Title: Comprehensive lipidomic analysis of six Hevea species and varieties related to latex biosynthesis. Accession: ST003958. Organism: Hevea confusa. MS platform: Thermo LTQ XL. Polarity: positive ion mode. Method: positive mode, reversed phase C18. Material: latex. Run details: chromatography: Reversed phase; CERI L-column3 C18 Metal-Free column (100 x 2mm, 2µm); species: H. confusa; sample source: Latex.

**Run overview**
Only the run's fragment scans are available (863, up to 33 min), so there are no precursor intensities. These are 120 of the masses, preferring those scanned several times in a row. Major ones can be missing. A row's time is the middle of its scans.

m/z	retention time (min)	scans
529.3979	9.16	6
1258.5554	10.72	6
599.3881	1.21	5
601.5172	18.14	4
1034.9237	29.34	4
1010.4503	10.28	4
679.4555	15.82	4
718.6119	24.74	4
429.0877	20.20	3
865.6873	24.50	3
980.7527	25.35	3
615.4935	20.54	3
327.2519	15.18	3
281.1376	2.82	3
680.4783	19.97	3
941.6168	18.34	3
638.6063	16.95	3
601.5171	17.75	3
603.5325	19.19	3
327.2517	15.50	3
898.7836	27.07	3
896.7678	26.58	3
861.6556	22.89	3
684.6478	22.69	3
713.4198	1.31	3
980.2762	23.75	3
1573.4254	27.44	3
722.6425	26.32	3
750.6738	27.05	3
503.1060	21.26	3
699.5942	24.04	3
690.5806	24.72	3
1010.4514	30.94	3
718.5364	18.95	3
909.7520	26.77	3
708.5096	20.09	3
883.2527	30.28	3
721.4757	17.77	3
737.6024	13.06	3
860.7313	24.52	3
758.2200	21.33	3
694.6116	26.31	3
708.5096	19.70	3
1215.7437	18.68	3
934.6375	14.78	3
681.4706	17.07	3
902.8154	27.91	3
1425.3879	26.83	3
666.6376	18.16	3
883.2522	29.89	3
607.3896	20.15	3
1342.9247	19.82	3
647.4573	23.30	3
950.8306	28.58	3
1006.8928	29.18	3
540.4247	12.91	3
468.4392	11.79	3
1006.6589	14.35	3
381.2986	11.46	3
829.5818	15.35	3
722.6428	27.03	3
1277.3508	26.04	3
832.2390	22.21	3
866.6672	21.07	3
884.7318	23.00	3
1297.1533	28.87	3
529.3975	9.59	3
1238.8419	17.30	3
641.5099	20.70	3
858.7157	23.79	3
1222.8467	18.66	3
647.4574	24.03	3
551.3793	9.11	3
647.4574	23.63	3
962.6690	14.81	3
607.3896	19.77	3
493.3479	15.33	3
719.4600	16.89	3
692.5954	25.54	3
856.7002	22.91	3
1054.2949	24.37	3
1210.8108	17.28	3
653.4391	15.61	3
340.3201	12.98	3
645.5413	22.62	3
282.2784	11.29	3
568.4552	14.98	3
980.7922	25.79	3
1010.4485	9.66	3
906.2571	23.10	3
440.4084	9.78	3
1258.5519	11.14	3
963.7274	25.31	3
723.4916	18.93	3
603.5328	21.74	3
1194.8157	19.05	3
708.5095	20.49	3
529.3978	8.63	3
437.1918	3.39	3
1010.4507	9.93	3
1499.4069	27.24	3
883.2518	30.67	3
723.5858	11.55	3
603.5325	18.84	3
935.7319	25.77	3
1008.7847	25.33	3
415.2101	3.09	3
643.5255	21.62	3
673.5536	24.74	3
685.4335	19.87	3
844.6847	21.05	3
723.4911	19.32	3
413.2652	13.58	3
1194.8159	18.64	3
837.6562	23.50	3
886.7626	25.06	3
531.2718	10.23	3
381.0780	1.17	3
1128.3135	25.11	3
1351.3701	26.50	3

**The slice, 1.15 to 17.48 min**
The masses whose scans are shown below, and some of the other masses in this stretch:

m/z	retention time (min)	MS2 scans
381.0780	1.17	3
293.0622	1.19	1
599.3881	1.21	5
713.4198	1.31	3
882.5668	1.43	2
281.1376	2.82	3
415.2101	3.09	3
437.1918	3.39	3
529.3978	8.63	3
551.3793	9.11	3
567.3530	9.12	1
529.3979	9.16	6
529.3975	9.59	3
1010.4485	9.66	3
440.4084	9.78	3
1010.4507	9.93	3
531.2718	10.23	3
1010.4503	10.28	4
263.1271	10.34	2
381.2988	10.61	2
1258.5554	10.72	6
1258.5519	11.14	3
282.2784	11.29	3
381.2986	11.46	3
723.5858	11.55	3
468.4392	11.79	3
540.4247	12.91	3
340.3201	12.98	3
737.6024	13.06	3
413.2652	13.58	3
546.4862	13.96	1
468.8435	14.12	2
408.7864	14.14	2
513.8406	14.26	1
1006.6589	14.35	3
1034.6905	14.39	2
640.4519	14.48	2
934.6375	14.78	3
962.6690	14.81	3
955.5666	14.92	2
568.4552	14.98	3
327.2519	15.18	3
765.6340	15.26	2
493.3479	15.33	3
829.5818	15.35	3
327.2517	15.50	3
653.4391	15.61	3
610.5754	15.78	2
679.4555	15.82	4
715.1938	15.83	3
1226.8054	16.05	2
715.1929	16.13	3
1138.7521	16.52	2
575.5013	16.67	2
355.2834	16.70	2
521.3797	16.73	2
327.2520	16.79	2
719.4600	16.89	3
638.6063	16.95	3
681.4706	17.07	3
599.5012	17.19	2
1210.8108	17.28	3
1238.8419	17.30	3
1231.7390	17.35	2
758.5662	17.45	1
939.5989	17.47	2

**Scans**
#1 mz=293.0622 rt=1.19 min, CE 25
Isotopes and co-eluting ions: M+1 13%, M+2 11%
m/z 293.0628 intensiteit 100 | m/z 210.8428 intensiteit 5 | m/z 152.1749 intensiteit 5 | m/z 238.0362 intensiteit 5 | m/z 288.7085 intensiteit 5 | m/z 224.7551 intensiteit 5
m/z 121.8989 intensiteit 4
Reads as inorganic or metal-containing ion.

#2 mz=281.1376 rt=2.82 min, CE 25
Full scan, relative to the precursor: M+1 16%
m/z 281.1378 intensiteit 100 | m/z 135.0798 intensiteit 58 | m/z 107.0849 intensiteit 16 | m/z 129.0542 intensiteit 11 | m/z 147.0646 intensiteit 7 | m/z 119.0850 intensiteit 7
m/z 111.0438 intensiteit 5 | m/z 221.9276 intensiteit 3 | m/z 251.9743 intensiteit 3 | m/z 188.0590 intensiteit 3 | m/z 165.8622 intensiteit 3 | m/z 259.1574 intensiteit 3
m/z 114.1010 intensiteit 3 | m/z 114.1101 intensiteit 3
Composition C15H21O5+; not identified further.
Candidates for C15H22O6 [M+H-H2O]+, with the chance of each:
Cc1ccc(C2OC(CO)C(O)C(C(O)CO)O2)cc1C, p=10%
Cc1ccc(C2OCC(O)C(C(O)C(O)CO)O2)cc1C, p=5%
none of these, p=85%
Peaks:
m/z 281.1378 C15H21O5+ precursor
m/z 147.0646 C6H11O4+
m/z 135.0798 C9H11O+
m/z 129.0542 C6H9O3+
m/z 119.0850 C9H11+
m/z 111.0438 C6H7O2+
m/z 107.0849 C8H11+

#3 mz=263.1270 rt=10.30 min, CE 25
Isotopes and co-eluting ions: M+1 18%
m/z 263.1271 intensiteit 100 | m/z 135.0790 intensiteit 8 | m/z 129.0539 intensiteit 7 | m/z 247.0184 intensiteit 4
Composition C15H19O4+; not identified further.
Peaks:
m/z 263.1271 C15H19O4+ precursor
m/z 135.0790 C9H11O+
m/z 129.0539 C6H9O3+

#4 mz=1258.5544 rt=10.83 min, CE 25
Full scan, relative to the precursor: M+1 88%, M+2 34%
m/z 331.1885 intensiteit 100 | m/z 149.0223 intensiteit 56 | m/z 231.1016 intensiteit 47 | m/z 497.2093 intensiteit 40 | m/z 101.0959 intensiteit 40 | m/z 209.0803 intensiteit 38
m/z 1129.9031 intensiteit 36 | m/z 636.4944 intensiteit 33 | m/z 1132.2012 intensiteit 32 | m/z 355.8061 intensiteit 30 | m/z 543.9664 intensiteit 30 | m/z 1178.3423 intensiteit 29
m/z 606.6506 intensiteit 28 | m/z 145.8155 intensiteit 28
Unknown.

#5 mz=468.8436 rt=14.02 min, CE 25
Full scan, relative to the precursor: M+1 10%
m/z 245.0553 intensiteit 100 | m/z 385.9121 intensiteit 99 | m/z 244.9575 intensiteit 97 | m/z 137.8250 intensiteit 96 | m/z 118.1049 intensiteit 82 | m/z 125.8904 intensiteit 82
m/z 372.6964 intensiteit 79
Reads as inorganic or metal-containing ion.

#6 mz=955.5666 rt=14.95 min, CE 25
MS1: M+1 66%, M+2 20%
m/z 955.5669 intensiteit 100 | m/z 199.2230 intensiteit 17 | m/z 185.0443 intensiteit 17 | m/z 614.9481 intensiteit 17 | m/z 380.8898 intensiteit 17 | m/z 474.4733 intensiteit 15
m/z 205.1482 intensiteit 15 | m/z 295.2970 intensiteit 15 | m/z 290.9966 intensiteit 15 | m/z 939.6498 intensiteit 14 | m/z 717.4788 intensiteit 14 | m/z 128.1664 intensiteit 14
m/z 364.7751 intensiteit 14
Best ion formula, uncertain: C56H84KO10+. This ion alone may not settle the call.

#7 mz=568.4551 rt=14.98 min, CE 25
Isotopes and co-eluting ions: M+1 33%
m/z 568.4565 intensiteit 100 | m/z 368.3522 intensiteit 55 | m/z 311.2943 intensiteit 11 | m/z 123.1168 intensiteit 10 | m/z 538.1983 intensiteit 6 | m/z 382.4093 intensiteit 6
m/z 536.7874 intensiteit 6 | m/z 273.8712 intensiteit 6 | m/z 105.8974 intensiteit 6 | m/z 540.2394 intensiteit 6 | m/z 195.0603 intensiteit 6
Best ion formula, uncertain: C33H62NO6+. This scan alone may not settle the call.

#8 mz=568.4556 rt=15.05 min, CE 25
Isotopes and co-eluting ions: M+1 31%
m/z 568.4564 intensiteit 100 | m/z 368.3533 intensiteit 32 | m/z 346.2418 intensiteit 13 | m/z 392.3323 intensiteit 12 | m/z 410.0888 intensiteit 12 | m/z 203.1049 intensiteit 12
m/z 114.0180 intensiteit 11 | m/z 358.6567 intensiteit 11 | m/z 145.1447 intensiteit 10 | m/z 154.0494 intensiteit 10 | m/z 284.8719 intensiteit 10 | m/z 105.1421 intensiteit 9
Best ion formula, uncertain: C33H62NO6+. This scan alone may not settle the call.

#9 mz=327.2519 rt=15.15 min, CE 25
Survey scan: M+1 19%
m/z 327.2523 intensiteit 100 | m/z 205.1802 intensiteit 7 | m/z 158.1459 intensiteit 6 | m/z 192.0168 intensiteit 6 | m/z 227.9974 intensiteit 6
Best ion formula, uncertain: C19H35O4+. This scan alone may not settle the call.

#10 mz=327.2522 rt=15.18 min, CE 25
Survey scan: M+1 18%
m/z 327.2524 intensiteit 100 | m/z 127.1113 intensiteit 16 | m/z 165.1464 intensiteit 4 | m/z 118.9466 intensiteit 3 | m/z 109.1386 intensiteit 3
Best ion formula, uncertain: C19H35O4+.
Peaks:
m/z 327.2524 C19H35O4+ precursor
m/z 127.1113 C8H15O+

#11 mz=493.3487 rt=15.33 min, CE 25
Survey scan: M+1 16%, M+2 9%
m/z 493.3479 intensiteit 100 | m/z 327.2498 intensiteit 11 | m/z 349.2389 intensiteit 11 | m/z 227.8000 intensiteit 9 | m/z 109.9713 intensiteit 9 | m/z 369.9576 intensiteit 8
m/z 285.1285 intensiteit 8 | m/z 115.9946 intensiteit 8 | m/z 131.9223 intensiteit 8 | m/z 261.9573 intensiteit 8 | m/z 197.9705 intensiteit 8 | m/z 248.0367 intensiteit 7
Best ion formula, uncertain: C27H50NaO6+.

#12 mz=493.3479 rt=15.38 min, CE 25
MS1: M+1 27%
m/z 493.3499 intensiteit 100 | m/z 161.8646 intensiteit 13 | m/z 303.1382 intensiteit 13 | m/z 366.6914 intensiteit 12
Best ion formula, uncertain: C27H50NaO6+. This scan alone may not settle the call.

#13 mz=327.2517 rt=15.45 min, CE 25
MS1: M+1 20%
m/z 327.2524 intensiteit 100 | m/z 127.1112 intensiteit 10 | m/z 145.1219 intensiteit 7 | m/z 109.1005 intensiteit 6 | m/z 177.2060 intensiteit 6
Composition C19H35O4+; not identified further. This scan alone may not settle the call.
Peaks:
m/z 327.2524 C19H35O4+ precursor
m/z 145.1219 C8H17O2+
m/z 127.1112 C8H15O+
m/z 109.1005 C8H13+

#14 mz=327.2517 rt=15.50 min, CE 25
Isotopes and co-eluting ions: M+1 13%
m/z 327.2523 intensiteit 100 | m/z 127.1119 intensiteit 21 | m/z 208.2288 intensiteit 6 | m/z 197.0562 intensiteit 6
Composition C19H35O4+; not identified further. This scan alone may not settle the call.
Peaks:
m/z 327.2523 C19H35O4+ precursor
m/z 127.1119 C8H15O+

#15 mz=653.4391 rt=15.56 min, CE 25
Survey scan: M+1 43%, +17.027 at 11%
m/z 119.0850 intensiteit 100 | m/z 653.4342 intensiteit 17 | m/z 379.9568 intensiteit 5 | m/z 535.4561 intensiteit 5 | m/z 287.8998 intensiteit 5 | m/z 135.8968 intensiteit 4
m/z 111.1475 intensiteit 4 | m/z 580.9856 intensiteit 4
Ranked ion formulas (unconfirmed): C40H61O7+, score 0.20.

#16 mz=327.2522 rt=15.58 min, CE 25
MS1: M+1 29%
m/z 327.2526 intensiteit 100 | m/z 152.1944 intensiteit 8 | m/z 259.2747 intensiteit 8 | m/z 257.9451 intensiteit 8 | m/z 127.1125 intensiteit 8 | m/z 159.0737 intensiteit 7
Composition C19H35O4+; not identified further. This scan alone may not settle the call.

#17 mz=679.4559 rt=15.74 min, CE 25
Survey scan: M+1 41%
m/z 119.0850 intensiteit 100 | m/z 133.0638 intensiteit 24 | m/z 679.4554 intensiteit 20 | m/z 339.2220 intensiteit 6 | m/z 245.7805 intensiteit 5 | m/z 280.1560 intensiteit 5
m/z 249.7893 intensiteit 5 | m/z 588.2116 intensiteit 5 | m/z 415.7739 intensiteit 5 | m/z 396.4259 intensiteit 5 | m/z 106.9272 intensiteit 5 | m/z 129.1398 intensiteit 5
No confident match or formula.

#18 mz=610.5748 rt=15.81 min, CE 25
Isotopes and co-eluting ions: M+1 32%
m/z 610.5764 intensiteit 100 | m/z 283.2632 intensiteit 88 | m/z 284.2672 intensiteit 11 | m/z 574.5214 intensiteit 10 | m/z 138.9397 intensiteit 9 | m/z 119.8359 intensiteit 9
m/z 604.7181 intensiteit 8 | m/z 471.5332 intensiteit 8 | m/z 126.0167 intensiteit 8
Composition C38H76NO4+; not identified further. This scan alone may not settle the call.

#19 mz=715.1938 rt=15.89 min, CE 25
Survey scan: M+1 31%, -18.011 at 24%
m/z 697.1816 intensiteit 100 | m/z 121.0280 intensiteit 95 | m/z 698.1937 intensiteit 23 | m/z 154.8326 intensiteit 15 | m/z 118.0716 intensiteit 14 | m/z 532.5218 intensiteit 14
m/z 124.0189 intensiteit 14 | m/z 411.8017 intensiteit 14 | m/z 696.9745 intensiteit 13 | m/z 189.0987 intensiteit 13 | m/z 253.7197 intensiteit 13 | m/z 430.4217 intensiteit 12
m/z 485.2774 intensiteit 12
Losses from the precursor: H2O to 697.1816.

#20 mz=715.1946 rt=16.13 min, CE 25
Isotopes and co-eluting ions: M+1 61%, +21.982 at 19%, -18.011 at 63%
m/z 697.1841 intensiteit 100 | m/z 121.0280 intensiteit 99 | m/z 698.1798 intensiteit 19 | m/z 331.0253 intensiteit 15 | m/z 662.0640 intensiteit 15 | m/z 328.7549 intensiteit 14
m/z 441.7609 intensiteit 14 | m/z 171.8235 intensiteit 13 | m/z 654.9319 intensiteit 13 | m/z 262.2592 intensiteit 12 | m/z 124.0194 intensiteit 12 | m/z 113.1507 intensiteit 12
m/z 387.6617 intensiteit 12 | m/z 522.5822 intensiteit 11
Unassigned.

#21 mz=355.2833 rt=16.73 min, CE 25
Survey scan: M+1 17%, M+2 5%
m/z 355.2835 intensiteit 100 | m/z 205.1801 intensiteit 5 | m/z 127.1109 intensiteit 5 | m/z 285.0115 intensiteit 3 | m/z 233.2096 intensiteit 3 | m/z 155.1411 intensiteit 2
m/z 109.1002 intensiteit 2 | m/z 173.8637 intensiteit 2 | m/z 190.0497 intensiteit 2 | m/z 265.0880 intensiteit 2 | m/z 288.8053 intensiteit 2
Best ion formula, uncertain: C21H39O4+. This scan alone may not settle the call.

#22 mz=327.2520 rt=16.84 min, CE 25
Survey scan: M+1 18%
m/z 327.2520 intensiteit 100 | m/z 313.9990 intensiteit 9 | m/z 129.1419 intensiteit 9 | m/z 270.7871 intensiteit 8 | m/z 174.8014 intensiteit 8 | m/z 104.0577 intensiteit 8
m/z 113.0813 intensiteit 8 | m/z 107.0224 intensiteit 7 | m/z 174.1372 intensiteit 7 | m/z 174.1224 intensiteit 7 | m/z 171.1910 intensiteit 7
Best ion formula, uncertain: C19H35O4+. This scan alone may not settle the call.

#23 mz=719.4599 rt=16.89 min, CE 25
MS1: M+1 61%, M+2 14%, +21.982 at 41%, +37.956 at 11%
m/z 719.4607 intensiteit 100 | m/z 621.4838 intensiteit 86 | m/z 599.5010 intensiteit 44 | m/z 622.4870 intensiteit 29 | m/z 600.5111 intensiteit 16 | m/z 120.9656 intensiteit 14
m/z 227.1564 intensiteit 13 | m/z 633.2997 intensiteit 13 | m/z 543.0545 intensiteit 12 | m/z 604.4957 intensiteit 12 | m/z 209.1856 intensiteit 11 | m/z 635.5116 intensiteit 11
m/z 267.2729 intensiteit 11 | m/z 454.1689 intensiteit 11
Lipid PA 36:4 (C39H69O8P, [M+Na]+); chains and positions are not fixed.

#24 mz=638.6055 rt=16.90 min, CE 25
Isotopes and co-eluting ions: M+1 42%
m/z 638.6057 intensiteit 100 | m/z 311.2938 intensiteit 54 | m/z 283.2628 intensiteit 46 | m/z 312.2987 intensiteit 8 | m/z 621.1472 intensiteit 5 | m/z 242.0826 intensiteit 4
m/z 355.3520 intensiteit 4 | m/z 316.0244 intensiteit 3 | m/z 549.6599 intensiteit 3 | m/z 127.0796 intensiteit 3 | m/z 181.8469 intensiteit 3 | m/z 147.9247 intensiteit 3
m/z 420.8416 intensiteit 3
Best ion formula, uncertain: C40H80NO4+. This scan alone may not settle the call.
Peaks:
m/z 638.6057 C40H80NO4+ precursor
m/z 311.2938 C20H39O2+

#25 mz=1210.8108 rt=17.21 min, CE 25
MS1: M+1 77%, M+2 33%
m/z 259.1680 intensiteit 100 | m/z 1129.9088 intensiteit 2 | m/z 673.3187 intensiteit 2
C61H109N11NaO12+; most likely C61H109N11O12 as [M+Na]+. No structure assigned. This scan alone may not settle the call.
Candidates for C61H109N11O12 [M+Na]+, with the chance of each:
Cyclosporin B, CC=CCC(C)C(O)C1C(=O)NC(C)C(=O)N(C)CC(=O)N(C)C(CC(C)C)C(=O)NC(C(C)C)C(=O)N(C)C(CC(C)C)C(=O)NC(C)C(=O)NC(C)C(=O)N(C)C(CC(C)C)C(=O)N(C)C(CC(C)C)C(=O)N(C)C(C(C)C)C(=O)N1C, p=8%
Cyclosporin E, CC=CCC(C)C(O)C1C(=O)NC(CC)C(=O)N(C)CC(=O)N(C)C(CC(C)C)C(=O)NC(C(C)C)C(=O)N(C)C(CC(C)C)C(=O)NC(C)C(=O)NC(C)C(=O)N(C)C(CC(C)C)C(=O)N(C)C(CC(C)C)C(=O)NC(C(C)C)C(=O)N1C, p=6%
CC=CCC(C)C(O)C1C(=O)NC(CC)C(=O)N(C)CC(=O)N(C)C(C(C)C)C(=O)NC(C(C)C)C(=O)N(C)C(CC(C)C)C(=O)NC(C)C(=O)NC(C)C(=O)N(C)C(CC(C)C)C(=O)N(C)C(CC(C)C)C(=O)N(C)C(C(C)C)C(=O)N1C, p=4%
cyclosporin A metabolite M21, CC=CCC(C)C(O)C1C(=O)NC(CC)C(=O)N(C)CC(=O)NC(CC(C)C)C(=O)NC(C(C)C)C(=O)N(C)C(CC(C)C)C(=O)NC(C)C(=O)NC(C)C(=O)N(C)C(CC(C)C)C(=O)N(C)C(CC(C)C)C(=O)N(C)C(C(C)C)C(=O)N1C, p=4%
CC=CC(C)C(O)C1C(=O)NC(CC)C(=O)N(C)CC(=O)N(C)C(CC(C)C)C(=O)NC(C(C)C)C(=O)N(C)C(CC(C)C)C(=O)NC(C)C(=O)NC(C)C(=O)N(C)C(CC(C)C)C(=O)N(C)C(CC(C)C)C(=O)N(C)C(C(C)C)C(=O)N1C, p=3%
none of these, p=75%
Peaks:
m/z 259.1680 C17H23O2+

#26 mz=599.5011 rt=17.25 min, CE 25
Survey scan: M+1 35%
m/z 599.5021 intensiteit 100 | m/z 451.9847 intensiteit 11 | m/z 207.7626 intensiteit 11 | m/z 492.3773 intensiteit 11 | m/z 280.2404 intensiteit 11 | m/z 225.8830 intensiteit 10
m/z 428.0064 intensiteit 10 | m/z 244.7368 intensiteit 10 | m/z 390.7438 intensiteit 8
Reads as inorganic or metal-containing ion.

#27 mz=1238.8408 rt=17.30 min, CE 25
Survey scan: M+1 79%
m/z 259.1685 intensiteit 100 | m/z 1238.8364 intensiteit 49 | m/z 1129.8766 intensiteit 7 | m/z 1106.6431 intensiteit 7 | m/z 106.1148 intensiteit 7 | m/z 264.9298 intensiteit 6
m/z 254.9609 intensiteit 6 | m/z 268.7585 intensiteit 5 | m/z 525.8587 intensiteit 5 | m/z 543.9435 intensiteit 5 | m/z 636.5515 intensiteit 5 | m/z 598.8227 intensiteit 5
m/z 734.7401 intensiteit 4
C63H113N11NaO12+; most likely C63H113N11O12 as [M+Na]+. No structure assigned. Class: Peptidomimetics. This scan alone may not settle the call.
Peaks:
m/z 1238.8364 C63H113N11NaO12+ precursor
m/z 734.7401 C41H93N9Na+
m/z 259.1685 C17H23O2+

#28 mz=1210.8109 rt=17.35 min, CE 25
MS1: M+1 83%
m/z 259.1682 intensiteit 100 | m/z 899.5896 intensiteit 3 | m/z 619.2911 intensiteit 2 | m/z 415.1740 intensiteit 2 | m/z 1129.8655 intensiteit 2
C61H109N11NaO12+; most likely C61H109N11O12 as [M+Na]+. No structure assigned. This scan alone may not settle the call.
Candidates for C61H109N11O12 [M+Na]+, with the chance of each:
Cyclosporin B, CC=CCC(C)C(O)C1C(=O)NC(C)C(=O)N(C)CC(=O)N(C)C(CC(C)C)C(=O)NC(C(C)C)C(=O)N(C)C(CC(C)C)C(=O)NC(C)C(=O)NC(C)C(=O)N(C)C(CC(C)C)C(=O)N(C)C(CC(C)C)C(=O)N(C)C(C(C)C)C(=O)N1C, p=8%
Cyclosporin E, CC=CCC(C)C(O)C1C(=O)NC(CC)C(=O)N(C)CC(=O)N(C)C(CC(C)C)C(=O)NC(C(C)C)C(=O)N(C)C(CC(C)C)C(=O)NC(C)C(=O)NC(C)C(=O)N(C)C(CC(C)C)C(=O)N(C)C(CC(C)C)C(=O)NC(C(C)C)C(=O)N1C, p=6%
CC=CCC(C)C(O)C1C(=O)NC(CC)C(=O)N(C)CC(=O)N(C)C(C(C)C)C(=O)NC(C(C)C)C(=O)N(C)C(CC(C)C)C(=O)NC(C)C(=O)NC(C)C(=O)N(C)C(CC(C)C)C(=O)N(C)C(CC(C)C)C(=O)N(C)C(C(C)C)C(=O)N1C, p=4%
cyclosporin A metabolite M21, CC=CCC(C)C(O)C1C(=O)NC(CC)C(=O)N(C)CC(=O)NC(CC(C)C)C(=O)NC(C(C)C)C(=O)N(C)C(CC(C)C)C(=O)NC(C)C(=O)NC(C)C(=O)N(C)C(CC(C)C)C(=O)N(C)C(CC(C)C)C(=O)N(C)C(C(C)C)C(=O)N1C, p=4%
CC=CC(C)C(O)C1C(=O)NC(CC)C(=O)N(C)CC(=O)N(C)C(CC(C)C)C(=O)NC(C(C)C)C(=O)N(C)C(CC(C)C)C(=O)NC(C)C(=O)NC(C)C(=O)N(C)C(CC(C)C)C(=O)N(C)C(CC(C)C)C(=O)N(C)C(C(C)C)C(=O)N1C, p=3%
none of these, p=75%
Peaks:
m/z 259.1682 C17H23O2+

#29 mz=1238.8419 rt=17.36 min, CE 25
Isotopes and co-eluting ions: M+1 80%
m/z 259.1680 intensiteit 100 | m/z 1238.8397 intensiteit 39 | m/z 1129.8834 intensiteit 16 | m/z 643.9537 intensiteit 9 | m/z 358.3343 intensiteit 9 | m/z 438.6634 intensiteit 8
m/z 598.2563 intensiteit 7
C63H113N11NaO12+; most likely C63H113N11O12 as [M+Na]+. No structure assigned. This scan alone may not settle the call.
Peaks:
m/z 1238.8397 C63H113N11NaO12+ precursor
m/z 259.1680 C17H23O2+

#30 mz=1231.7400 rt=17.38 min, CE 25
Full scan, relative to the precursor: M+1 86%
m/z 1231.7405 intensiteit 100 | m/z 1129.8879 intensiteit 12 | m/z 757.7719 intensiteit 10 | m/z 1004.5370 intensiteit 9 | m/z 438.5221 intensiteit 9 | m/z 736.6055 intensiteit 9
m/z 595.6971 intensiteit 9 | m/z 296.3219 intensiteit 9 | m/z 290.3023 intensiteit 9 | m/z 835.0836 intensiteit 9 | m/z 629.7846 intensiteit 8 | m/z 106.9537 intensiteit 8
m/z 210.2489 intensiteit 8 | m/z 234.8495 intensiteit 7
Best ion formula, uncertain: C61H105KN10NaO12+. This ion alone may not settle the call.

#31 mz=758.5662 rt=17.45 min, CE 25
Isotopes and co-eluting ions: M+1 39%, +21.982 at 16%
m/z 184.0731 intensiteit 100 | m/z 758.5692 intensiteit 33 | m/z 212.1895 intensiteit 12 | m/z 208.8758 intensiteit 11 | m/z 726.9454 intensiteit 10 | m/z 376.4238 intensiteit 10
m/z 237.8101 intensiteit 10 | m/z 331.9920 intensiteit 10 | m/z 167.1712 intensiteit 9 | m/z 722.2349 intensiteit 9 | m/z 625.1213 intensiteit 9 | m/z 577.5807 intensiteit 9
Level 3: PC 34:2 | C42H80NO8P | [M+H]+.
Peaks:
m/z 758.5692 C42H81NO8P+ precursor
m/z 184.0731 C5H15NO4P+

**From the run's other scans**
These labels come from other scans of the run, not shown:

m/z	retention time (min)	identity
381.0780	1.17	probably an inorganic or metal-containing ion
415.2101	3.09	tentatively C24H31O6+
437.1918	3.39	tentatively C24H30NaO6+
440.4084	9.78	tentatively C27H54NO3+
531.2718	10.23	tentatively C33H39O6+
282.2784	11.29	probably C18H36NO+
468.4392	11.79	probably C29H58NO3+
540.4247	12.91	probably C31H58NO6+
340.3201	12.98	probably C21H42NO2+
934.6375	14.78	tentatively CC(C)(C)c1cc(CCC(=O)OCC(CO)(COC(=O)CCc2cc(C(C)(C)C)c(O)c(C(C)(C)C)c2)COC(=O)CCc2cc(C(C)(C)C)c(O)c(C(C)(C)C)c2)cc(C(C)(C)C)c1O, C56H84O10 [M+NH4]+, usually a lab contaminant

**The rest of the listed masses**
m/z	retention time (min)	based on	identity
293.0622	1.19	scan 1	probably an inorganic or metal-containing ion
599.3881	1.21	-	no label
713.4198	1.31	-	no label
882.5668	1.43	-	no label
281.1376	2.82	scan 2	C15H21O5+
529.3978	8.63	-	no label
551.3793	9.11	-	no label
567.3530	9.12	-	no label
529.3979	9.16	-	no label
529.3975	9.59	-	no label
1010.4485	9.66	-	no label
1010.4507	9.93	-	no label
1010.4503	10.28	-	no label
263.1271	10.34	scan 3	C15H19O4+
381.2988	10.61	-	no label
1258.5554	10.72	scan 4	no label
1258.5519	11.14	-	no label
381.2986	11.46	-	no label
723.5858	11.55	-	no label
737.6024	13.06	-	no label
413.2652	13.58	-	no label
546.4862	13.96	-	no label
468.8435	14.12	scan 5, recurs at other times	probably an inorganic or metal-containing ion (perhaps background, or a peak's tail)
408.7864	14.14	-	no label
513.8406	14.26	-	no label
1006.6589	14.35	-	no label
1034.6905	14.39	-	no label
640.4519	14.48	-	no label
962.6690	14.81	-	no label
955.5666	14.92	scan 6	tentatively C56H84KO10+
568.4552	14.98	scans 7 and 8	tentatively C33H62NO6+
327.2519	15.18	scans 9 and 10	tentatively C19H35O4+
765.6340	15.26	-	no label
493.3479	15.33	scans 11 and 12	tentatively C27H50NaO6+
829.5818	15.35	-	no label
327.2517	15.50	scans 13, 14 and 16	probably C19H35O4+
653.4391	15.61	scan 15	no label
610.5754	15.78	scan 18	probably C38H76NO4+
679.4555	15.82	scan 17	no label
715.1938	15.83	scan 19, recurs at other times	no label (perhaps background, or a peak's tail)
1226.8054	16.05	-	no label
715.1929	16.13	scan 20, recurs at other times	no label (perhaps background, or a peak's tail)
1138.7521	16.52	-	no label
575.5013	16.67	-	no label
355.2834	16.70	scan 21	tentatively C21H39O4+
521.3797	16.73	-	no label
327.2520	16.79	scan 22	tentatively C19H35O4+
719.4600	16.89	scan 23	likely PA 36:4, C39H69O8P [M+Na]+
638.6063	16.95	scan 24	tentatively C40H80NO4+
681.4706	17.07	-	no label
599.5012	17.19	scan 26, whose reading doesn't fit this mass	no label
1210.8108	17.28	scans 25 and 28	probably C61H109N11O12 [M+Na]+
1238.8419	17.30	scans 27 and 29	probably C63H113N11O12 [M+Na]+
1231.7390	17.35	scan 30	tentatively C61H105KN10NaO12+
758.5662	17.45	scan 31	PC 34:2, C42H80NO8P [M+H]+
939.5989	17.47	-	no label